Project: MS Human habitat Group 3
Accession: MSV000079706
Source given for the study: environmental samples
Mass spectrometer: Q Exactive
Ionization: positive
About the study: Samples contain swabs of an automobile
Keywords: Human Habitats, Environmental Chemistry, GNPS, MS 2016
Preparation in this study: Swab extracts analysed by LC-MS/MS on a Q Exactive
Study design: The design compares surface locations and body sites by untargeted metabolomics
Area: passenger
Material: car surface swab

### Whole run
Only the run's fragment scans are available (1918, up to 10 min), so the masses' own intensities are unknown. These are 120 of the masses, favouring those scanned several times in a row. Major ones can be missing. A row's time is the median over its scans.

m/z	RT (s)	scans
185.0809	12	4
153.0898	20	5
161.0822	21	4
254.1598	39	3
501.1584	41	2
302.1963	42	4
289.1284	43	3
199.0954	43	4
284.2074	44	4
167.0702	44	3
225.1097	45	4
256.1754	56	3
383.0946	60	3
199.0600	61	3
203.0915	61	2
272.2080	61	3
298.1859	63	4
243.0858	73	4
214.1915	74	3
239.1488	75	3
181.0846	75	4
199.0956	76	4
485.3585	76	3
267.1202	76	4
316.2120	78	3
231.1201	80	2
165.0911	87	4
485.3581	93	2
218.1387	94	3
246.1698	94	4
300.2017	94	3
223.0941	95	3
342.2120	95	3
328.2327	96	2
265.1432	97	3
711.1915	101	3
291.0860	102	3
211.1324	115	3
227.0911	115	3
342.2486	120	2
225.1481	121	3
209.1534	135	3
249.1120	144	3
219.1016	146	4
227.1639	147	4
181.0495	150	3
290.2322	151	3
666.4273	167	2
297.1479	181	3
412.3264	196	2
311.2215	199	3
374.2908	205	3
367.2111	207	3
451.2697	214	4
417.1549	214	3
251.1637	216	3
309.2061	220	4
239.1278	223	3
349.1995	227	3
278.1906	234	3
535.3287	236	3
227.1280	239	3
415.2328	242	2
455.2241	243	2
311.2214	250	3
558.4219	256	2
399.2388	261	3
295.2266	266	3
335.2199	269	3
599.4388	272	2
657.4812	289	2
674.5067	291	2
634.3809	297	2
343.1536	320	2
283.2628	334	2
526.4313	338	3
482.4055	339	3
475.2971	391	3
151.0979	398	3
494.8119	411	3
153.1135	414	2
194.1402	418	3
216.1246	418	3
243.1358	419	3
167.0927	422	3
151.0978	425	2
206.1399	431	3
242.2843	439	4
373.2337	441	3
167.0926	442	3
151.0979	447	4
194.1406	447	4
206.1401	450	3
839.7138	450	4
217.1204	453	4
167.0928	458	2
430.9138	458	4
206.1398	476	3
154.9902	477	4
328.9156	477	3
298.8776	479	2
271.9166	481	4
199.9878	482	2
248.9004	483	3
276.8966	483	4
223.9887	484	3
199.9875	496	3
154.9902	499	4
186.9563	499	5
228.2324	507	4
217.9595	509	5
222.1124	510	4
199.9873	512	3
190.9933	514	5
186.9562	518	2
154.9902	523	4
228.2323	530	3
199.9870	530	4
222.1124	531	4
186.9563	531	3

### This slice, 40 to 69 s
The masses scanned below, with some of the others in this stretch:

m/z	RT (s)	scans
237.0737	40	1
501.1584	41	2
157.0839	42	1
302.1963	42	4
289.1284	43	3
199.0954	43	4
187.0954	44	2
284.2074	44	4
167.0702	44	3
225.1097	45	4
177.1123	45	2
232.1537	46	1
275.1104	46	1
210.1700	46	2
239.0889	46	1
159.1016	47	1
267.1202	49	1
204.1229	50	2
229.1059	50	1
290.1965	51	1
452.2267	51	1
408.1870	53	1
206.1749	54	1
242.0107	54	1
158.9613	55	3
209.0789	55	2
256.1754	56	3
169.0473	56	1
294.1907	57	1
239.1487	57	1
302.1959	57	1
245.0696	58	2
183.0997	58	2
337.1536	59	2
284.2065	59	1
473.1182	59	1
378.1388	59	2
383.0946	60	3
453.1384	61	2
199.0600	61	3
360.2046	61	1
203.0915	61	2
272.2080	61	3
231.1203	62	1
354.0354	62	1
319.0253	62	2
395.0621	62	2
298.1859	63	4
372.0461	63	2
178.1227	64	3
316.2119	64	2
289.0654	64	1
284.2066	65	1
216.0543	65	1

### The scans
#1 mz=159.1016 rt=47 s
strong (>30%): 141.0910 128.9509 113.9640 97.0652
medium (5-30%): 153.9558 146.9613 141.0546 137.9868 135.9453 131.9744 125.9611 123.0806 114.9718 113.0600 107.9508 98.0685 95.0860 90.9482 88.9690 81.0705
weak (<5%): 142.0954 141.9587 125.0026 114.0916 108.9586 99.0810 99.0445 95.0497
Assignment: C8H15O3+; most likely C8H14O3 as [M+H]+. No structure assigned. Some main peaks are unassigned, so the spectrum may be mixed.

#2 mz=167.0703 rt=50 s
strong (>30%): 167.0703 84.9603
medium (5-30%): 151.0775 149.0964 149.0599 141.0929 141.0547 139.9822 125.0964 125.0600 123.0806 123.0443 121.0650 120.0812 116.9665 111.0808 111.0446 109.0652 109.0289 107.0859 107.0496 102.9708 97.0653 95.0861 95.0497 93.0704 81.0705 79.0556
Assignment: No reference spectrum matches. Formula: undetermined. Mass differences fit C2H2O to 125.0600, CO2 to 123.0806, CH2O2 to 121.0650, C3H2O3 to 81.0705. Small ions: 141.0547 C7H9O3+, 125.0600 C7H9O2+, 123.0806 C8H11O+, 123.0443 C7H7O2+, 121.0650 C8H9O+, 111.0808 C7H11O+, 111.0446 C6H7O2+, 109.0652 C7H9O+, 109.0289 C6H5O2+, 107.0859 C8H11+, 107.0496 C7H7O+, 97.0653 C6H9O+, 95.0861 C7H11+, 95.0497 C6H7O+, 93.0704 C7H9+, 81.0705 C6H9+.

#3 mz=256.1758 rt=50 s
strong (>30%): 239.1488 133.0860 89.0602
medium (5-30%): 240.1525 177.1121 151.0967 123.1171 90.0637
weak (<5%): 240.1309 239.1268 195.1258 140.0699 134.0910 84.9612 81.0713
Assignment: Likely pentaethylene glycol, OCCOCCOCCOCCOCCO (C10H22O6, [M+NH4]+). Estimated probability 0.81.
Structure candidates for C10H22O6 [M+NH4]+, most likely first:
- pentaethylene glycol, OCCOCCOCCOCCOCCO, p=0.81
- none of these, p=0.19
Fragment ions:
- 89.0602 C4H9O2+ (piece *CCOCCO)
- 123.1171 C9H15+
- 151.0967 C6H15O4+ (piece *OCCOCCOCCO)
- 177.1121 C8H17O4+ (piece *CCOCCOCCOCCO)
- 239.1488 C10H23O6+ (loss of NH3)

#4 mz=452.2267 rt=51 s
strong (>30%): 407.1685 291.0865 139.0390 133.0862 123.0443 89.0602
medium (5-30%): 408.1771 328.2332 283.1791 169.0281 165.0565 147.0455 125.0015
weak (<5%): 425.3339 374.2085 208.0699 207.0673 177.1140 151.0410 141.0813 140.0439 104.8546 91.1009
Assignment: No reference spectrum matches. Formula: undetermined. Small ions: 139.0390 C7H7O3+, 123.0443 C7H7O2+, 89.0602 C4H9O2+. Commonly read as 89.0602 (polyethylene glycol unit), though other structures fit.

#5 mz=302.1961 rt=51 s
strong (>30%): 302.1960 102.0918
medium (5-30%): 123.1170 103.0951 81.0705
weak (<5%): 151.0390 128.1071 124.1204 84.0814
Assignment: Tentatively CC1(C)CC(OC(=O)CCC(=O)O)CC(C)(C)N1CCO (C15H27NO5, [M+H]+). Estimated probability 0.66.
Structure candidates for C15H27NO5 [M+H]+, most likely first:
- CC1(C)CC(OC(=O)CCC(=O)O)CC(C)(C)N1CCO, p=0.66
- CC1(C)CC(O)CC(C)(C)N1CCOC(=O)CCC(=O)O, p=0.05
- CCON1C(C)(C)CC(OC(=O)CCC(=O)O)CC1(C)C, p=0.04
- CC(O)N1C(C)(C)CC(OC(=O)CCC(=O)O)CC1(C)C, p=0.03
- none of these, p=0.22
Fragment ions:
- 81.0705 C6H9+
- 102.0918 C5H12NO+
- 123.1170 C9H15+
- 302.1960 C15H28NO5+ (precursor)

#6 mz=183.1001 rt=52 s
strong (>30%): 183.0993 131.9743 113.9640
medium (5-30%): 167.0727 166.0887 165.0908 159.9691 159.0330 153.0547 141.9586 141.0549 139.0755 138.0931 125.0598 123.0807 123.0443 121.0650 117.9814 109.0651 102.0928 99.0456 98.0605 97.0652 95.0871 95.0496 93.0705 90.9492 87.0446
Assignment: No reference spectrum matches. Formula: undetermined. Mass differences fit H2O to 165.0908. Small ions: 153.0547 C8H9O3+, 141.0549 C7H9O3+, 125.0598 C7H9O2+, 123.0807 C8H11O+, 123.0443 C7H7O2+, 121.0650 C8H9O+, 109.0651 C7H9O+, 97.0652 C6H9O+, 95.0496 C6H7O+, 87.0446 C4H7O2+.

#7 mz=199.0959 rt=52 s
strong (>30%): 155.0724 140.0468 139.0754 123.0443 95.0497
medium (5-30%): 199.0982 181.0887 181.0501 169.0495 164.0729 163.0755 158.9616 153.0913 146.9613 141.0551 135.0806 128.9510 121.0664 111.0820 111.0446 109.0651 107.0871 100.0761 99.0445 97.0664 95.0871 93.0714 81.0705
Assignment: C10H15O4+; most likely C10H14O4 as [M+H]+. No structure assigned. A better scan would help confirm this. Estimated probability 0.84.
Fragment ions:
- 81.0705 C6H9+
- 95.0497 C6H7O+
- 99.0445 C5H7O2+
- 109.0651 C7H9O+ (loss of C3H6O3)
- 111.0446 C6H7O2+ (loss of C4H8O2)
- 123.0443 C7H7O2+ (loss of C3H8O2)
- 135.0806 C9H11O+ (loss of CH2O2 + H2O)
- 139.0754 C8H11O2+ (loss of C2H4O2)
- 140.0468 C7H8O3+•
- 141.0551 C7H9O3+ (loss of C3H6O)
- 153.0913 C9H13O2+ (loss of CH2O2)
- 163.0755 C10H11O2+ (loss of 2 H2O)
- 169.0495 C8H9O4+ (loss of C2H6)
- 199.0982 C10H15O4+ (precursor)

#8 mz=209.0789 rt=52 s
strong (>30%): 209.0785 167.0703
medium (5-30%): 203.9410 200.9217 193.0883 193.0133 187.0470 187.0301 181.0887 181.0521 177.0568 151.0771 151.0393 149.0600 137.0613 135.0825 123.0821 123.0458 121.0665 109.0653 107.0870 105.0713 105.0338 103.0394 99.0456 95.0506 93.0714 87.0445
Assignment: Tentative composition C9H14NaO4+. A better scan would help confirm this. Estimated probability 0.69.
Fragment ions:
- 87.0445 C4H7O2+
- 103.0394 C4H7O3+
- 105.0338 C7H5O+
- 109.0653 C7H9O+
- 149.0600 C9H9O2+
- 167.0703 C9H11O3+
- 209.0785 C9H14NaO4+ (precursor)

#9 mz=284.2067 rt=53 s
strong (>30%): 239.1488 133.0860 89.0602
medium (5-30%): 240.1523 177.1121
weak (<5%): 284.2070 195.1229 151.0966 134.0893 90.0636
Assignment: Tentatively 3,6,9,12,15-Pentaoxaheptadecan-1-ol, CCOCCOCCOCCOCCOCCO (C12H26O6, [M+NH4]+). Estimated probability 0.55. Class: Organooxygen compounds.
Structure candidates for C12H26O6 [M+NH4]+, most likely first:
- 3,6,9,12,15-Pentaoxaheptadecan-1-ol, CCOCCOCCOCCOCCOCCO, p=0.55
- none of these, p=0.45
Fragment ions:
- 89.0602 C4H9O2+
- 151.0966 C6H15O4+
- 195.1229 C8H19O5+ (loss of C4H11NO)
- 239.1488 C10H23O6+ (loss of C2H7N)
- 284.2070 C12H30NO6+ (precursor)

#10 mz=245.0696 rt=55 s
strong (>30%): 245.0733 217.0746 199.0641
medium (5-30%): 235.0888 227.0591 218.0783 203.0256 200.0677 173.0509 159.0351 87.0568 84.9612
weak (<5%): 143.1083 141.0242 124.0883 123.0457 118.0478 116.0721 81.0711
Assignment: Reads as metal adduct ion. Estimated probability 0.85.

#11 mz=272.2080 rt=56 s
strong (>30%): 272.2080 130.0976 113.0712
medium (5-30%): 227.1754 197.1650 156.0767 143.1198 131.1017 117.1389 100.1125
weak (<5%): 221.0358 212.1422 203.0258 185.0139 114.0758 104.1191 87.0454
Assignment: Tentative composition C12H26N5O2+. Estimated probability 0.65.
Fragment ions:
- 100.1125 C6H14N+
- 113.0712 C5H9N2O+
- 117.1389 C6H17N2+
- 130.0976 C5H12N3O+
- 156.0767 C6H10N3O2+
- 197.1650 C11H21N2O+ (loss of CH5N3O)
- 272.2080 C12H26N5O2+ (precursor)

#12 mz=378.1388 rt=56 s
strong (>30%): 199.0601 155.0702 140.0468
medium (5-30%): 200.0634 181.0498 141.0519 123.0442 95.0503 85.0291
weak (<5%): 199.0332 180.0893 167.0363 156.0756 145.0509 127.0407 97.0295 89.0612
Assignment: [M+NH4]+ of C15H20O10: Glucosyringic acid, COc1cc(C(=O)O)cc(OC)c1OC1OC(CO)C(O)C(O)C1O, or an isomer much like it. Estimated probability 0.94. Class: Tannins.
Structure candidates for C15H20O10 [M+NH4]+, most likely first:
- Glucosyringic acid, COc1cc(C(=O)O)cc(OC)c1OC1OC(CO)C(O)C(O)C1O, p=0.40
- Benzoic acid + 1O, 2MeO, O-Hex, COc1cc(C(=O)OC2OC(CO)C(O)C(O)C2O)cc(OC)c1O, p=0.12
- none of these, p=0.48
Fragment ions:
- 85.0291 C4H5O2+
- 95.0503 C6H7O+
- 97.0295 C5H5O2+
- 123.0442 C7H7O2+
- 140.0468 C7H8O3+•
- 155.0702 C8H11O3+
- 181.0498 C9H9O4+
- 199.0601 C9H11O5+

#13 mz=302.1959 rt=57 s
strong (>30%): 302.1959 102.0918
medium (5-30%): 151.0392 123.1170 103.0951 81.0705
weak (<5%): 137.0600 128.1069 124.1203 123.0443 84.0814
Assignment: Tentatively CC1(C)CC(OC(=O)CCC(=O)O)CC(C)(C)N1CCO (C15H27NO5, [M+H]+). Estimated probability 0.66.
Structure candidates for C15H27NO5 [M+H]+, most likely first:
- CC1(C)CC(OC(=O)CCC(=O)O)CC(C)(C)N1CCO, p=0.66
- CC1(C)CC(O)CC(C)(C)N1CCOC(=O)CCC(=O)O, p=0.05
- CCON1C(C)(C)CC(OC(=O)CCC(=O)O)CC1(C)C, p=0.04
- CC(O)N1C(C)(C)CC(OC(=O)CCC(=O)O)CC1(C)C, p=0.03
- none of these, p=0.22
Fragment ions:
- 81.0705 C6H9+
- 102.0918 C5H12NO+
- 123.1170 C9H15+
- 151.0392 C8H7O3+
- 302.1959 C15H28NO5+ (precursor)

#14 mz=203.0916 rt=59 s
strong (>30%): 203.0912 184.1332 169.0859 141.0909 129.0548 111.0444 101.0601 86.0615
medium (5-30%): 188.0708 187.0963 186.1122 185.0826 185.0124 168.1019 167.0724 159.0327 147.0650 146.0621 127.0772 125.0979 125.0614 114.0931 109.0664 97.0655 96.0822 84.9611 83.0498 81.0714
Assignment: The ion is C9H15O5+.

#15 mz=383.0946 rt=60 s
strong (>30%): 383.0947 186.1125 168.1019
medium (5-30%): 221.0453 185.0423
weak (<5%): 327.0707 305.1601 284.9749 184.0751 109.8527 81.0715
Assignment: Elutes with scan 12, and together they fit one molecule, C15H20O10, as [M+NH4]+ there and [M+Na]+ here. The ion is then C15H20NaO10+.

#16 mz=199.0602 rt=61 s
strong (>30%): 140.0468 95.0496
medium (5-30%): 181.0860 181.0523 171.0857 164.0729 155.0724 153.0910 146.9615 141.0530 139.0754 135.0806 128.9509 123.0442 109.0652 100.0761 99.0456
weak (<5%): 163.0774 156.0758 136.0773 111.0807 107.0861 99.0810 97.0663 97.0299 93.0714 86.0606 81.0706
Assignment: C9H11O5+; most likely C9H10O5 as [M+H]+. No structure assigned. Estimated probability 0.90. Class: Benzene and substituted derivatives. A better scan would help confirm this.
Structure candidates for C9H10O5 [M+H]+, most likely first:
- Syringic acid, COc1cc(C(=O)O)cc(OC)c1O, p=0.40
- 3-Hydroxy-4,5-dimethoxybenzoic acid, COc1cc(C(=O)O)cc(O)c1OC, p=0.10
- none of these, p=0.50
Fragment ions:
- 81.0706 C6H9+
- 95.0496 C6H7O+
- 99.0810 C6H11O+ (loss of C3O4)
- 109.0652 C7H9O+ (loss of C2H2O4)
- 111.0807 C7H11O+ (loss of C2O4)
- 123.0442 C7H7O2+ (loss of C2H4O3)
- 140.0468 C7H8O3+•

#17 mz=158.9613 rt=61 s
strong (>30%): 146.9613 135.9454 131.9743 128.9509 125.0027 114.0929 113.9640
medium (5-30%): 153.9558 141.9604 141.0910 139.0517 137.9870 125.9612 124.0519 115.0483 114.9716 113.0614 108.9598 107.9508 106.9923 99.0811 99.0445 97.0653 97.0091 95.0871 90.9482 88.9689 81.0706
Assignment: Reads as salt cluster ion. Estimated probability 0.80.

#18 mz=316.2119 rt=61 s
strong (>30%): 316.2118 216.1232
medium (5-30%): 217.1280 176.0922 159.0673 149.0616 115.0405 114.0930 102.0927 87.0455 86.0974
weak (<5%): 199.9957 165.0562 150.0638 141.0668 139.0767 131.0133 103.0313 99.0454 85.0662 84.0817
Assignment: Tentative composition C16H30NO5+. A better scan would help confirm this. Estimated probability 0.70.
Structure candidates for C16H29NO5 [M+H]+, most likely first:
- COC(=O)CCC(=O)OCCN1C(C)(C)CC(O)CC1(C)C, p=0.26
- none of these, p=0.74
Fragment ions:
- 86.0974 C5H12N+
- 159.0673 C10H9NO+•
- 176.0922 C7H14NO4+
- 216.1232 C10H18NO4+
- 316.2118 C16H30NO5+ (precursor)

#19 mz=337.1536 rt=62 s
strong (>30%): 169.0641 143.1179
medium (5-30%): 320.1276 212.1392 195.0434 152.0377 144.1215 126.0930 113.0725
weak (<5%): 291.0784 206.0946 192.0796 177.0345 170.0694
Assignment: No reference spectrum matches. Ranked ion formulas (unconfirmed): C12H25N4O5S+ 0.47; C15H22ClN6O+ 0.10. Small ions: 143.1179 C7H15N2O+.

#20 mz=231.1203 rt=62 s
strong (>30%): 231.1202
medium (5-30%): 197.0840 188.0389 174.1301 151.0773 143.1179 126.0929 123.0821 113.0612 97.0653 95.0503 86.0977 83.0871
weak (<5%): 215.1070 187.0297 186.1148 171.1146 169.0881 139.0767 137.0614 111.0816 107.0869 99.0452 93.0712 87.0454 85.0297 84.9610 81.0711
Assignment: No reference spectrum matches. Formula: undetermined.

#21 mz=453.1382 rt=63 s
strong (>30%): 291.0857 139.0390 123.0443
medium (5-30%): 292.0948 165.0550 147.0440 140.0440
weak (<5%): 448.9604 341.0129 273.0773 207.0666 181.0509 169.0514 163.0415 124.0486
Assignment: [M+H]+ of C21H24O11; a weak lead is Catechin 7-O-glucopyranoside, OCC1OC(Oc2cc(O)c3c(c2)OC(c2ccc(O)c(O)c2)C(O)C3)C(O)C(O)C1O or something close to it. Estimated probability 0.50. Class: Flavonoids.
Fragment ions:
- 123.0443 C7H7O2+
- 139.0390 C7H7O3+
- 147.0440 C9H7O2+
- 165.0550 C9H9O3+

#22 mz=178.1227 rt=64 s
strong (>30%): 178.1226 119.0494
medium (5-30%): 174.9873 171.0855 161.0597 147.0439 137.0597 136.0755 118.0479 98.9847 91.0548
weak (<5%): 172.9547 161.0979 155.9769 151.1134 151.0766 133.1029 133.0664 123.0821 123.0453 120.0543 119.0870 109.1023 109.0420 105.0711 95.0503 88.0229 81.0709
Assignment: The ion is C11H16NO+.

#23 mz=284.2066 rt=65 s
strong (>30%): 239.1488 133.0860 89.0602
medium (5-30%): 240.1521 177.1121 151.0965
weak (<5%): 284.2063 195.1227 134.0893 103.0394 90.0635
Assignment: Tentatively 3,6,9,12,15-Pentaoxaheptadecan-1-ol, CCOCCOCCOCCOCCOCCO (C12H26O6, [M+NH4]+). Estimated probability 0.55. Class: Organooxygen compounds.
Structure candidates for C12H26O6 [M+NH4]+, most likely first:
- 3,6,9,12,15-Pentaoxaheptadecan-1-ol, CCOCCOCCOCCOCCOCCO, p=0.55
- none of these, p=0.45
Fragment ions:
- 89.0602 C4H9O2+
- 103.0394 C4H7O3+
- 151.0965 C6H15O4+
- 239.1488 C10H23O6+ (loss of C2H7N)
- 284.2063 C12H30NO6+ (precursor)

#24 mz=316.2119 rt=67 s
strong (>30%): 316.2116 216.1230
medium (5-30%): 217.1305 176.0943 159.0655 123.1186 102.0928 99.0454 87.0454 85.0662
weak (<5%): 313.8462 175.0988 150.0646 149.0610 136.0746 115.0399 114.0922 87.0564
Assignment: C16H30NO5+; most likely C16H29NO5 as [M+H]+. No structure assigned. A better scan would help confirm this. Estimated probability 0.92.
Structure candidates for C16H29NO5 [M+H]+, most likely first:
- COC(=O)CCC(=O)OCCN1C(C)(C)CC(O)CC1(C)C, p=0.44
- C=C(CC(=O)OC)OOCCN1C(C)(C)CC(O)CC1(C)C, p=0.05
- COC(=O)CCC(=O)OCCN1C(C)(C)CCC(O)C1(C)C, p=0.03
- none of these, p=0.48
Fragment ions:
- 114.0922 C6H12NO+
- 159.0655 C7H11O4+
- 216.1230 C10H18NO4+
- 316.2116 C16H30NO5+ (precursor)

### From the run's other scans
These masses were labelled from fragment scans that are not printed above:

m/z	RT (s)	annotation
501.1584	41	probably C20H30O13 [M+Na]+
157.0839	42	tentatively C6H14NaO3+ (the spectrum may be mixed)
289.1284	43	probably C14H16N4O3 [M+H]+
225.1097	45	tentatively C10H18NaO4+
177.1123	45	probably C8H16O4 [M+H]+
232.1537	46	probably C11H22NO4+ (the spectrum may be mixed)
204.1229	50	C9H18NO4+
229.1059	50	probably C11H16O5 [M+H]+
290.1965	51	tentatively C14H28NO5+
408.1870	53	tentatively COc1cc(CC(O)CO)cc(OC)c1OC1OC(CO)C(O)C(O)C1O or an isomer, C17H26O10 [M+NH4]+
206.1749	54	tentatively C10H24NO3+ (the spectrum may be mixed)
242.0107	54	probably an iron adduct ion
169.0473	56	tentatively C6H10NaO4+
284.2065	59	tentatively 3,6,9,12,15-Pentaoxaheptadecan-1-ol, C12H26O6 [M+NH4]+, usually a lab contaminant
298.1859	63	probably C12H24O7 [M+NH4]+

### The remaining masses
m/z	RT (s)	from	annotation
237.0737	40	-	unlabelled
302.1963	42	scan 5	tentatively CC1(C)CC(OC(=O)CCC(=O)O)CC(C)(C)N1CCO, C15H27NO5 [M+H]+, usually a lab contaminant
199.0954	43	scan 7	probably C10H14O4 [M+H]+
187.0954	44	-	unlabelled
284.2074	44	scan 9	tentatively 3,6,9,12,15-Pentaoxaheptadecan-1-ol, C12H26O6 [M+NH4]+, usually a lab contaminant
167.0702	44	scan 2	unlabelled
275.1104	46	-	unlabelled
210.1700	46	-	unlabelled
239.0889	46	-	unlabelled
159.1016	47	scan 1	probably C8H14O3 [M+H]+ (the spectrum may be mixed)
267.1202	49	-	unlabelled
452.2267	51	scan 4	unlabelled
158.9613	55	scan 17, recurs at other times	probably a salt cluster ion (perhaps background, or a peak's tail)
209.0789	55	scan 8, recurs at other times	tentatively C9H14NaO4+ (perhaps background, or a peak's tail)
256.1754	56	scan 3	likely pentaethylene glycol, C10H22O6 [M+NH4]+, usually a lab contaminant
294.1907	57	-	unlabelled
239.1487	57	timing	probably [M+H]+ of the molecule that gives 256.1754 (likely pentaethylene glycol), usually a lab contaminant
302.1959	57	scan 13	tentatively CC1(C)CC(OC(=O)CCC(=O)O)CC(C)(C)N1CCO, C15H27NO5 [M+H]+, usually a lab contaminant
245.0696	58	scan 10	probably a metal adduct ion
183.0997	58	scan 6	unlabelled
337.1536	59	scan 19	unlabelled
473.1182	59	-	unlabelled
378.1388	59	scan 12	Glucosyringic acid or an isomer, C15H20O10 [M+NH4]+
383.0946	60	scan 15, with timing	probably [M+Na]+ of the molecule that gives 378.1388 (Glucosyringic acid or an isomer)
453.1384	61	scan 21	tentatively Catechin 7-O-glucopyranoside or an isomer, C21H24O11 [M+H]+
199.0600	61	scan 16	probably C9H10O5 [M+H]+
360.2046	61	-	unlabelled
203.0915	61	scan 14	probably C9H15O5+
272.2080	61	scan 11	tentatively C12H26N5O2+
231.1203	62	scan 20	unlabelled
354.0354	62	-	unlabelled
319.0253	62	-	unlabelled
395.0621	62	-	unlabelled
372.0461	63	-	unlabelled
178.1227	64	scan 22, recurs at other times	probably C11H16NO+ (perhaps background, or a peak's tail)
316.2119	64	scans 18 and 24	probably C16H29NO5 [M+H]+
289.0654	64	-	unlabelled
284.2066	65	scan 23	tentatively 3,6,9,12,15-Pentaoxaheptadecan-1-ol, C12H26O6 [M+NH4]+, usually a lab contaminant
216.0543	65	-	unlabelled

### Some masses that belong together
- At 56 s, 2 masses probably come from one molecule, likely pentaethylene glycol (C10H22O6), usually a lab contaminant: 256.1754 [M+NH4]+ and 239.1487 [M+H]+.
- At 59 s, 2 masses probably come from one molecule, Glucosyringic acid or an isomer (C15H20O10): 378.1388 [M+NH4]+ and 383.0946 [M+Na]+.